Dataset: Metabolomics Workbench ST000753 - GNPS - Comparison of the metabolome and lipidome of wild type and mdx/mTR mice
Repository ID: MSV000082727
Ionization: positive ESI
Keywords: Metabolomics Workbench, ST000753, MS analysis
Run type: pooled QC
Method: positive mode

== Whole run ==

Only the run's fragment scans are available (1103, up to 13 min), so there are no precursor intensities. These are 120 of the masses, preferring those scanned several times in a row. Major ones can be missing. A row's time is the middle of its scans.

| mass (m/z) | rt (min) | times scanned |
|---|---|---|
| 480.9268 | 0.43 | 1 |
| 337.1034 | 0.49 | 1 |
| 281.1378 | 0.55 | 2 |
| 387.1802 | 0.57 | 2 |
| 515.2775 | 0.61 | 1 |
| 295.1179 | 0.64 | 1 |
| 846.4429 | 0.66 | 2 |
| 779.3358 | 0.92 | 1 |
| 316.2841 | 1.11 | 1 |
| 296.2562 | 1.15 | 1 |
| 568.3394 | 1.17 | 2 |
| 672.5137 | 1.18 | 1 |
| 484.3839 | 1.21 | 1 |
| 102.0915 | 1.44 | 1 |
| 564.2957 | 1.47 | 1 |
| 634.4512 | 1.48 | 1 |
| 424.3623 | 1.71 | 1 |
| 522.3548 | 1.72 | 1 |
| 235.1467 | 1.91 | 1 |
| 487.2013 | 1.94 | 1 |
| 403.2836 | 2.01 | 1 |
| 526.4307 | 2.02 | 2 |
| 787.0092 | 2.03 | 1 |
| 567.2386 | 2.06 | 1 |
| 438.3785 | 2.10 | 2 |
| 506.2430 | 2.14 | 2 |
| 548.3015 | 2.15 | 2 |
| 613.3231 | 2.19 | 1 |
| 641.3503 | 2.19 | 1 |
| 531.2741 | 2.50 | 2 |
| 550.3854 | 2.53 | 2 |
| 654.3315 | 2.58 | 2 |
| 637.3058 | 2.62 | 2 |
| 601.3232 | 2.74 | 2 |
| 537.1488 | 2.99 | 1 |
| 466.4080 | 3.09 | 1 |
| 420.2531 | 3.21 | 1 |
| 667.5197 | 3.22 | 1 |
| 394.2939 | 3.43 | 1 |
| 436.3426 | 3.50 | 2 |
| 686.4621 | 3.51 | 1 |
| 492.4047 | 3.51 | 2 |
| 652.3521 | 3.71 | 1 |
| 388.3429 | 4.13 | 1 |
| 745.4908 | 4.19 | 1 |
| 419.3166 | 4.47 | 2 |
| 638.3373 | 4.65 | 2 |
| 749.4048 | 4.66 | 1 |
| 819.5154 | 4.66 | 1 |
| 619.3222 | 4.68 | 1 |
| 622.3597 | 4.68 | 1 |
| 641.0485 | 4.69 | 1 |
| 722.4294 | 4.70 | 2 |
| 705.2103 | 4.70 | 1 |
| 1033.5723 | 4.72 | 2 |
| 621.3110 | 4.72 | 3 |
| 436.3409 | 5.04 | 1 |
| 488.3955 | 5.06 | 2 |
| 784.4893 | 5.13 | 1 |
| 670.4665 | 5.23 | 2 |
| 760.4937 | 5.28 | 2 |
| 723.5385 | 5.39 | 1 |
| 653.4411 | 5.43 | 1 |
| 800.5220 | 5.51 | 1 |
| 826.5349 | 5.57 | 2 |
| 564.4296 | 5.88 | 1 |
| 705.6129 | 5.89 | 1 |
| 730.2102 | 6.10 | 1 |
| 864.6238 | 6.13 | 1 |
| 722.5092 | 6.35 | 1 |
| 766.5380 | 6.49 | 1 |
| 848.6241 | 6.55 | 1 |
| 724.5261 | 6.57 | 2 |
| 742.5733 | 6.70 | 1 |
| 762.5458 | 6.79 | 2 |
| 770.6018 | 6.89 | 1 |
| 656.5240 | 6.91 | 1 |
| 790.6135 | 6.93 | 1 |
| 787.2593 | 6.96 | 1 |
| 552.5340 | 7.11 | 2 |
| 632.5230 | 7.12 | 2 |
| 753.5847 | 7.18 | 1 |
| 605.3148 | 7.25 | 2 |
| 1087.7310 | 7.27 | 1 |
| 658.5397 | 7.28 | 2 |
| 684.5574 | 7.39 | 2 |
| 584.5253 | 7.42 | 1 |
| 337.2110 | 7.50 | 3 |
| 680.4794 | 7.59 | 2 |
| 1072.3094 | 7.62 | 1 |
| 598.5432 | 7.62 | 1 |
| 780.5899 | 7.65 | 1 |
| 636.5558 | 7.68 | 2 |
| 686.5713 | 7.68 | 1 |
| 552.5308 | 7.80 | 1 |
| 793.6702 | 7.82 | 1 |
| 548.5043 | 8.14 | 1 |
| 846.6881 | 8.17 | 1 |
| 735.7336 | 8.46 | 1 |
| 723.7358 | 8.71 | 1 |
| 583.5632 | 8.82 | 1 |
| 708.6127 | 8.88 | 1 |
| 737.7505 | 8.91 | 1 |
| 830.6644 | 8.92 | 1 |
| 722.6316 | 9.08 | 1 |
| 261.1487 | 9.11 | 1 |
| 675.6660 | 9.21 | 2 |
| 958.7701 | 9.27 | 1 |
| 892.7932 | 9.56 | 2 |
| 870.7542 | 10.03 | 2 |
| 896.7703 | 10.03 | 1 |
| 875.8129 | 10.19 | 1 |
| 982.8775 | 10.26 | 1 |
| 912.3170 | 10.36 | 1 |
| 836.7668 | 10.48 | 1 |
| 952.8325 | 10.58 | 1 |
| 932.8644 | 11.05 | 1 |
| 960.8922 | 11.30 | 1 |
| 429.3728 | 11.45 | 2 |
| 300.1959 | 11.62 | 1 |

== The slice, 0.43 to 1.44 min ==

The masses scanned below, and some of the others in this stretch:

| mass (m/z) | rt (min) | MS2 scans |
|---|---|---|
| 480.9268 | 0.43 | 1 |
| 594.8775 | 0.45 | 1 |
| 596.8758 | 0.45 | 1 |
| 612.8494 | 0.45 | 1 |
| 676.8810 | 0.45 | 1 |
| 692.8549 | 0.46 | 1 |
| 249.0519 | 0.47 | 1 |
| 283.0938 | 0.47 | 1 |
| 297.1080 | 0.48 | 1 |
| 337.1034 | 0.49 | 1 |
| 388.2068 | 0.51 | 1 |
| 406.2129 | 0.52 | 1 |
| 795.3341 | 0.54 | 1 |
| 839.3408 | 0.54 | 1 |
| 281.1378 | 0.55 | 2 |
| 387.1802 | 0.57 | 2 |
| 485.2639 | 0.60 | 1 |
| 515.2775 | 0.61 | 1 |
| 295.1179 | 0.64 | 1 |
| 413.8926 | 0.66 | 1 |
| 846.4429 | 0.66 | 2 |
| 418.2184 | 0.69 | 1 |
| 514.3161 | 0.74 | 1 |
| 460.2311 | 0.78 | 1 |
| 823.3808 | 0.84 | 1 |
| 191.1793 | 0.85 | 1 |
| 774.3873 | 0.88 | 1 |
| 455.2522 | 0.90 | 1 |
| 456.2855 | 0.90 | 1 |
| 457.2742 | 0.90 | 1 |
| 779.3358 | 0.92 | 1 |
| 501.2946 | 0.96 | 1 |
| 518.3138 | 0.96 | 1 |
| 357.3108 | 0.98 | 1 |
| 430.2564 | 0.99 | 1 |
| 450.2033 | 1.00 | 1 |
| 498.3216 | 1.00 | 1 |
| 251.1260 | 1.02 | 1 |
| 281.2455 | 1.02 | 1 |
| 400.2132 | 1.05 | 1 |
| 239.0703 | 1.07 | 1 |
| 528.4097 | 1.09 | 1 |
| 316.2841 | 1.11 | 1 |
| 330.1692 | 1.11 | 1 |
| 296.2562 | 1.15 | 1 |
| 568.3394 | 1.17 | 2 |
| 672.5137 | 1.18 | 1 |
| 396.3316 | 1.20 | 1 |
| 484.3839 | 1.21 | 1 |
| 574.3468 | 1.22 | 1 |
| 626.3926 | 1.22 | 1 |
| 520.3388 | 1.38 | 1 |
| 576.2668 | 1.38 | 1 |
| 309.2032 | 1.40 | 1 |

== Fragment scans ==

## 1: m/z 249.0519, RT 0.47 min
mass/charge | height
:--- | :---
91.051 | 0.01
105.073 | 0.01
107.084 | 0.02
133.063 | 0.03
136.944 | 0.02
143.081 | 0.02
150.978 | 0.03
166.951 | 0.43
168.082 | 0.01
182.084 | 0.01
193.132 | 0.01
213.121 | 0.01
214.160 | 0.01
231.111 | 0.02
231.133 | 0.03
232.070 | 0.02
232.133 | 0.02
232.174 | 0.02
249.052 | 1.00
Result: Reads as inorganic or metal-containing ion. Confidence 0.80.

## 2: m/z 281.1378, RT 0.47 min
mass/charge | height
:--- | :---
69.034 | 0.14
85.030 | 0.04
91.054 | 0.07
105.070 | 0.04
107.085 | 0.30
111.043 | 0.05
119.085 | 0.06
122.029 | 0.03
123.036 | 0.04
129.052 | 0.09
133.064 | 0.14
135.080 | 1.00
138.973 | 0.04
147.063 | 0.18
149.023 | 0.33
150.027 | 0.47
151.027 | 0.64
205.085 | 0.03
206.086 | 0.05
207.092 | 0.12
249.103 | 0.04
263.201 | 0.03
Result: Ion C15H21O5+, likely [M+H]+ of C15H20O5; structure open. Confidence 0.74.
Annotated peaks:
  69.034 C4H5O+
  91.054 C7H7+
  107.085 C8H11+
  111.043 C6H7O2+
  119.085 C9H11+
  133.064 C9H9O+
  135.080 C9H11O+
  149.023 C8H5O3+

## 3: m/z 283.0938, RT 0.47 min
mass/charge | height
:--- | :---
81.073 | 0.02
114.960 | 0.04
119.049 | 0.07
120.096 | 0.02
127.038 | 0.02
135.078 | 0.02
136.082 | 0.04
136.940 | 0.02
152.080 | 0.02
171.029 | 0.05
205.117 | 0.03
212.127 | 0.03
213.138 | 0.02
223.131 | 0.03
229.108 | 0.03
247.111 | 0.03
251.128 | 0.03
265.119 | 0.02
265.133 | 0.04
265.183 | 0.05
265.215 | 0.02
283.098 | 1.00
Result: No confident formula. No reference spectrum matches.

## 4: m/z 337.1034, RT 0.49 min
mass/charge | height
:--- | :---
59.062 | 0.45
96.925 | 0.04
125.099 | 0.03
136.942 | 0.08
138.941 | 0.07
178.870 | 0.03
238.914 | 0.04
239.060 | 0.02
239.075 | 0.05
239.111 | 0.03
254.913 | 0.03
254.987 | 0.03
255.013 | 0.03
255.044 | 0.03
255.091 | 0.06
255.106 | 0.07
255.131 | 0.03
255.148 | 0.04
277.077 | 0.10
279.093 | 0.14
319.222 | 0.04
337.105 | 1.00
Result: Ion formula probably C18H18NaO5+. Another ion of the same compound would help confirm this.

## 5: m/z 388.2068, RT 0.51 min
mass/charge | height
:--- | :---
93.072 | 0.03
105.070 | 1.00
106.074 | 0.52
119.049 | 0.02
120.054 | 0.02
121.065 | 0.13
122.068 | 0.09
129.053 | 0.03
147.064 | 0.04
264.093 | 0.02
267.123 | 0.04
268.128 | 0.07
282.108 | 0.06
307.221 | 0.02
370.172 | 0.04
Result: Low-mass fragments fit 121.065 C8H9O+, 105.070 C8H9+. Formula candidates: C17H30N3O7+ 0.12. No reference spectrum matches.

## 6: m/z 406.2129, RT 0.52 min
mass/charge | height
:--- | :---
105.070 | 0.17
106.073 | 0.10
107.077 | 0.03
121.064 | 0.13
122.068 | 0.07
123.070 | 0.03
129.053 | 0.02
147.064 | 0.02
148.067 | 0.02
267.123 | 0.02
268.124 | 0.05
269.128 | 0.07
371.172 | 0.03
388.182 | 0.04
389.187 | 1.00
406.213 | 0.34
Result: Ion formula probably C22H30NO6+. What was isolated is the M+2 isotope of that ion.

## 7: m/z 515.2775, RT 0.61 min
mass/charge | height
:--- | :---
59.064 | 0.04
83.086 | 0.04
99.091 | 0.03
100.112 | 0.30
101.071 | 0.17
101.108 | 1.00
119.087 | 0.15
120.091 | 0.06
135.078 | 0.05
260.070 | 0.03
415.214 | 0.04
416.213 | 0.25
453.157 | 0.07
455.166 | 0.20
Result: Low-mass fragments fit 101.071 C4H9N2O+, 100.112 C6H14N+. No confident formula. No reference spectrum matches.

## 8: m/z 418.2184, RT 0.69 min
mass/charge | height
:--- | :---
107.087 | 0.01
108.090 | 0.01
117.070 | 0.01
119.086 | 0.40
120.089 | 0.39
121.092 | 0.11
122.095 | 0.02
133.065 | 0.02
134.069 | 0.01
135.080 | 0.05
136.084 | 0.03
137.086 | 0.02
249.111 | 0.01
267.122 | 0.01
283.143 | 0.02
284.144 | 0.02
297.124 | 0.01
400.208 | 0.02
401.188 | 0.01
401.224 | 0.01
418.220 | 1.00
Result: Low-mass fragments fit 119.086 C9H11+. Formula candidates: C18H32N3O8+ 0.49. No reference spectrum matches.

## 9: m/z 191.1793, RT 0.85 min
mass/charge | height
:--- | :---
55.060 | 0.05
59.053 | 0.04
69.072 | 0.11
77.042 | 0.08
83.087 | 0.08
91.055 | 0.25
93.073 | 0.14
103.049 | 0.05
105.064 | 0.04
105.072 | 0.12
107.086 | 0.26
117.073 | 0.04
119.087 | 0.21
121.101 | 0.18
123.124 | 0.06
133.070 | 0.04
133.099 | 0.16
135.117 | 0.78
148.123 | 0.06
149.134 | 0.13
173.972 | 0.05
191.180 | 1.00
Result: The ion is C14H23+. Another ion of the same compound would help confirm this.

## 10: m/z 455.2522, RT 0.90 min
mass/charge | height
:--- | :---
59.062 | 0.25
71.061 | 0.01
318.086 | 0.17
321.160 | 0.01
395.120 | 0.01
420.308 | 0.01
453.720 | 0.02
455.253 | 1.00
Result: Ion formula probably C26H35N2O5+. Another ion of the same compound would help confirm this.

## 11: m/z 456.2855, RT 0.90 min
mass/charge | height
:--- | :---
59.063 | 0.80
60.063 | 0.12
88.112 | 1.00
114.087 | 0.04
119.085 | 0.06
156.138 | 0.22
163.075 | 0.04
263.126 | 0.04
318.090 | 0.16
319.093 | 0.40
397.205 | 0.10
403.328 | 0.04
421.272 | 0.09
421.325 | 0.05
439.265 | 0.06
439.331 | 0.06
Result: Low-mass fragments fit 156.138 C9H18NO+, 119.085 C9H11+, 88.112 C5H14N+. No confident formula. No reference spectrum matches.

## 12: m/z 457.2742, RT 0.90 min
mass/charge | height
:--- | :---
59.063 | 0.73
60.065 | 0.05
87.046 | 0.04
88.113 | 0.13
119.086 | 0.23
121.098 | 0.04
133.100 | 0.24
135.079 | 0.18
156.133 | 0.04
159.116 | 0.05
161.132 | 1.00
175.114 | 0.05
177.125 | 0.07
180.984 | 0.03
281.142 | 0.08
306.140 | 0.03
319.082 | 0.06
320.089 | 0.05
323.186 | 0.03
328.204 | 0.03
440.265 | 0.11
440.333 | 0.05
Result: Low-mass fragments fit 161.132 C12H17+, 133.100 C10H13+, 119.086 C9H11+, 88.113 C5H14N+. No confident formula. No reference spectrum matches.

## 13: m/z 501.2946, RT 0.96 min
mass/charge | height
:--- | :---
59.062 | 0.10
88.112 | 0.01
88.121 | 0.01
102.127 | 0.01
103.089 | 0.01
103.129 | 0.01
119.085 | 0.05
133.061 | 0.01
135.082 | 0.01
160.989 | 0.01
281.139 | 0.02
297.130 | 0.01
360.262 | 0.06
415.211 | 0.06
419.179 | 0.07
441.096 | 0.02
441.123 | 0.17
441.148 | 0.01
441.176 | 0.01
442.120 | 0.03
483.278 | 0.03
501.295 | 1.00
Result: Low-mass fragments fit 119.085 C9H11+, 102.127 C6H16N+. No confident formula. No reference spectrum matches.

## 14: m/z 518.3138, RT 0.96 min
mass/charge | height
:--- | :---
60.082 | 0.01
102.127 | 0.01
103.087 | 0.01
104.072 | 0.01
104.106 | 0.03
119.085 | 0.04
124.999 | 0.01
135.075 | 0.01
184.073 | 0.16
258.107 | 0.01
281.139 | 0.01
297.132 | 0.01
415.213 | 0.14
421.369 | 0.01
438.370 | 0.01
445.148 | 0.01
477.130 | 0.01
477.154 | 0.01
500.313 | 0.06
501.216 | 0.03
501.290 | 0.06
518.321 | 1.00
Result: Low-mass fragments fit 119.085 C9H11+, 104.106 C5H14NO+, 103.087 C4H11N2O+. Often a marker: 104.106 (choline); isomers are possible. No confident formula. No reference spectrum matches.

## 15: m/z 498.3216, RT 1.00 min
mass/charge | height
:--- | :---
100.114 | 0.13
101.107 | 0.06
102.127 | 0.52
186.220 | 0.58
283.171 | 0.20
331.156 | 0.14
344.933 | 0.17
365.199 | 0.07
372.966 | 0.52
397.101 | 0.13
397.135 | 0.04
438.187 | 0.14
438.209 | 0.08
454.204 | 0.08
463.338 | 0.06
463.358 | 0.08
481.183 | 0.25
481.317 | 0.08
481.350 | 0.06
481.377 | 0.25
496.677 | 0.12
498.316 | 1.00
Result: Low-mass fragments fit 102.127 C6H16N+, 101.107 C5H13N2+. No confident formula. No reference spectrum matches.

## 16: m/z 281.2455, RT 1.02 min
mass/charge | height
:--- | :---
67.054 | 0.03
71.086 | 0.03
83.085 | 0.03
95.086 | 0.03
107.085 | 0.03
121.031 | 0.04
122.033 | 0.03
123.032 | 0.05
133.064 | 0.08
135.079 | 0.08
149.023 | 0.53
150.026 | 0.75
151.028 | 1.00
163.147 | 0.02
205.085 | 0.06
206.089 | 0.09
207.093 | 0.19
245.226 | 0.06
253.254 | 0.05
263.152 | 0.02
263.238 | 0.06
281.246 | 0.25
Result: Ion formula probably C18H33O2+. Another ion of the same compound would help confirm this. Much of the strong signal is not assigned to this ion.

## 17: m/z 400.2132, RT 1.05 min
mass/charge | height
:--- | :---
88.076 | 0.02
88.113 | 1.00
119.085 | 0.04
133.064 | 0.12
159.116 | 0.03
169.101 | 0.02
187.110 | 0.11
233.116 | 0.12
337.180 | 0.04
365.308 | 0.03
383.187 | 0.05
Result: Ion formula probably C23H30NO5+. Confidence 0.72.
Annotated peaks:
  133.064 C9H9O+
  187.110 C13H15O+
  233.116 C14H17O3+

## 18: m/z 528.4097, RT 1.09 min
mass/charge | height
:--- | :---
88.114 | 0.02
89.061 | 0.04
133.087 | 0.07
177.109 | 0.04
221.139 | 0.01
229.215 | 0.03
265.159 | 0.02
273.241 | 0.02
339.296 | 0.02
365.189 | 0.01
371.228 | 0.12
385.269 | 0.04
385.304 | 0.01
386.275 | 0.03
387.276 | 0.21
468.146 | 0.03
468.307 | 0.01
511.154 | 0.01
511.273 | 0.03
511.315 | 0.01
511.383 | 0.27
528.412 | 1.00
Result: Ion formula probably C26H58NO9+. A better scan would help confirm this.

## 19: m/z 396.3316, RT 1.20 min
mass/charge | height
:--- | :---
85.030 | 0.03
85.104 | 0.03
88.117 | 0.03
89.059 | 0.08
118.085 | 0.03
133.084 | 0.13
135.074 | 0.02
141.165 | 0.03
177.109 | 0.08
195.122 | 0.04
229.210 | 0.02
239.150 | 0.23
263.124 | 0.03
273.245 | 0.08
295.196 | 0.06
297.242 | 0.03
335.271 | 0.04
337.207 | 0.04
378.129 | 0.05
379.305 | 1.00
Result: Losses from the precursor: NH3 to 379.305. Low-mass fragments fit 89.059 C4H9O2+. No confident formula. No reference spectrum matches.

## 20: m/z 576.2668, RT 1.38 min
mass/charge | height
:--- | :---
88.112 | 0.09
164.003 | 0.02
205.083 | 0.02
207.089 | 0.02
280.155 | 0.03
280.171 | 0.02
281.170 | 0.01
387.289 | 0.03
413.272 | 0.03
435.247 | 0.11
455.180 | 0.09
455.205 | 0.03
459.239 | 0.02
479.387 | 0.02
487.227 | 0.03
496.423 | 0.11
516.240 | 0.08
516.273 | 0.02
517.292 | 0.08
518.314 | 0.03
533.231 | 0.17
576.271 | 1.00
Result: Losses from the precursor: C2H8NO4P to 435.247. Low-mass fragments fit 88.112 C5H14N+. No confident formula. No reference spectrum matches.

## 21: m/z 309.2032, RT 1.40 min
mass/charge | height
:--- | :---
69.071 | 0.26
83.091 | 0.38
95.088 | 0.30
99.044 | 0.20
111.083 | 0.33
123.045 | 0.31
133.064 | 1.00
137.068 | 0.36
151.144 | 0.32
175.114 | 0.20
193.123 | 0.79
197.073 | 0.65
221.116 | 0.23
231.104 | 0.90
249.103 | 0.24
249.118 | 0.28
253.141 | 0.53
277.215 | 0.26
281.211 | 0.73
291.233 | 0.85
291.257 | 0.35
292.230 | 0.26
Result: Losses from the precursor: C4H8 to 253.141. Low-mass fragments fit 99.044 C5H7O2+. No confident formula. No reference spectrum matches.

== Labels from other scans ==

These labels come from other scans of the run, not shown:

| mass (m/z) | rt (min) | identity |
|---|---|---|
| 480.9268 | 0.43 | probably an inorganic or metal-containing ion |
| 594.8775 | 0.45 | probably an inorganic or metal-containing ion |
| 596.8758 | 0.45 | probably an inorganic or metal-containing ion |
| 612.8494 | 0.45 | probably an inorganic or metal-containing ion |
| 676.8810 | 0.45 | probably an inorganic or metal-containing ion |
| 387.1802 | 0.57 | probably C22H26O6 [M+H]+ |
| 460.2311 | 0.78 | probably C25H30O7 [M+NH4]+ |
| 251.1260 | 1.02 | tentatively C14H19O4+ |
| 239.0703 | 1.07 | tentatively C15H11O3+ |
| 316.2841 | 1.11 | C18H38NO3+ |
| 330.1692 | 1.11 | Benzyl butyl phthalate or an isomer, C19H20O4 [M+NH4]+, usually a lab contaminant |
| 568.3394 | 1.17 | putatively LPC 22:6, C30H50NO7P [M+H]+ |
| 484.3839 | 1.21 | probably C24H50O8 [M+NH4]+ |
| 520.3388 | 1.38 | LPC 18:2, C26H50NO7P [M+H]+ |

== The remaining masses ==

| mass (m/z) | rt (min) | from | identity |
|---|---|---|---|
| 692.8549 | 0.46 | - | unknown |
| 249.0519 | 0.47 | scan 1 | probably an inorganic or metal-containing ion |
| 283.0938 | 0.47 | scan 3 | unknown |
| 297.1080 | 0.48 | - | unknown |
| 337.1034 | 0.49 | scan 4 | tentatively C18H18NaO5+ |
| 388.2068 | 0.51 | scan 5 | unknown |
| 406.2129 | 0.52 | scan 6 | perhaps an isotope peak of C22H30NO6+ |
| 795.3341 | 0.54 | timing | probably [2M+Na]+ of the molecule that gives 387.1802 (C22H26O6) |
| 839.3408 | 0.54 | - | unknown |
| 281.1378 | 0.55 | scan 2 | probably C15H20O5 [M+H]+ |
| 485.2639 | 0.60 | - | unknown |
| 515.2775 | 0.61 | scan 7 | unknown |
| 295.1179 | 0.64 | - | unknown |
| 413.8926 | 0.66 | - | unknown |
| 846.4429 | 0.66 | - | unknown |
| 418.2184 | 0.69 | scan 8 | unknown |
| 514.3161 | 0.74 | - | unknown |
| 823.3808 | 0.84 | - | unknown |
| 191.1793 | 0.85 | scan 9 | probably C14H23+ |
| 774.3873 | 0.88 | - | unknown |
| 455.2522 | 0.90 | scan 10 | tentatively C26H35N2O5+ |
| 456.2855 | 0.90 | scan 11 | unknown |
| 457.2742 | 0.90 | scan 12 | unknown |
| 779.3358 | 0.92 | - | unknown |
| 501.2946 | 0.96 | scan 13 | unknown |
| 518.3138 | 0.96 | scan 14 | unknown |
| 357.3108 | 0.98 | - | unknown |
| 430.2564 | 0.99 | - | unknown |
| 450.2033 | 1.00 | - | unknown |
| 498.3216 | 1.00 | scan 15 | unknown |
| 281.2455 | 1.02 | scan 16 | tentatively C18H33O2+ (the spectrum may be mixed) |
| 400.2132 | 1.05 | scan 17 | tentatively C23H30NO5+ |
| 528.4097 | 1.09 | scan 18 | tentatively C26H58NO9+ |
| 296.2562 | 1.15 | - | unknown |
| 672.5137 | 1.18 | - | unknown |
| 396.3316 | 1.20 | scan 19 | unknown |
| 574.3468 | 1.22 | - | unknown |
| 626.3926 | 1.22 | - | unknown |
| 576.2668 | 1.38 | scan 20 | unknown |
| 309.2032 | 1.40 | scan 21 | unknown |

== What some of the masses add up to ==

- At 0.57 min, 2 masses probably come from one molecule, C22H26O6: 387.1802 [M+H]+ and 795.3341 [2M+Na]+.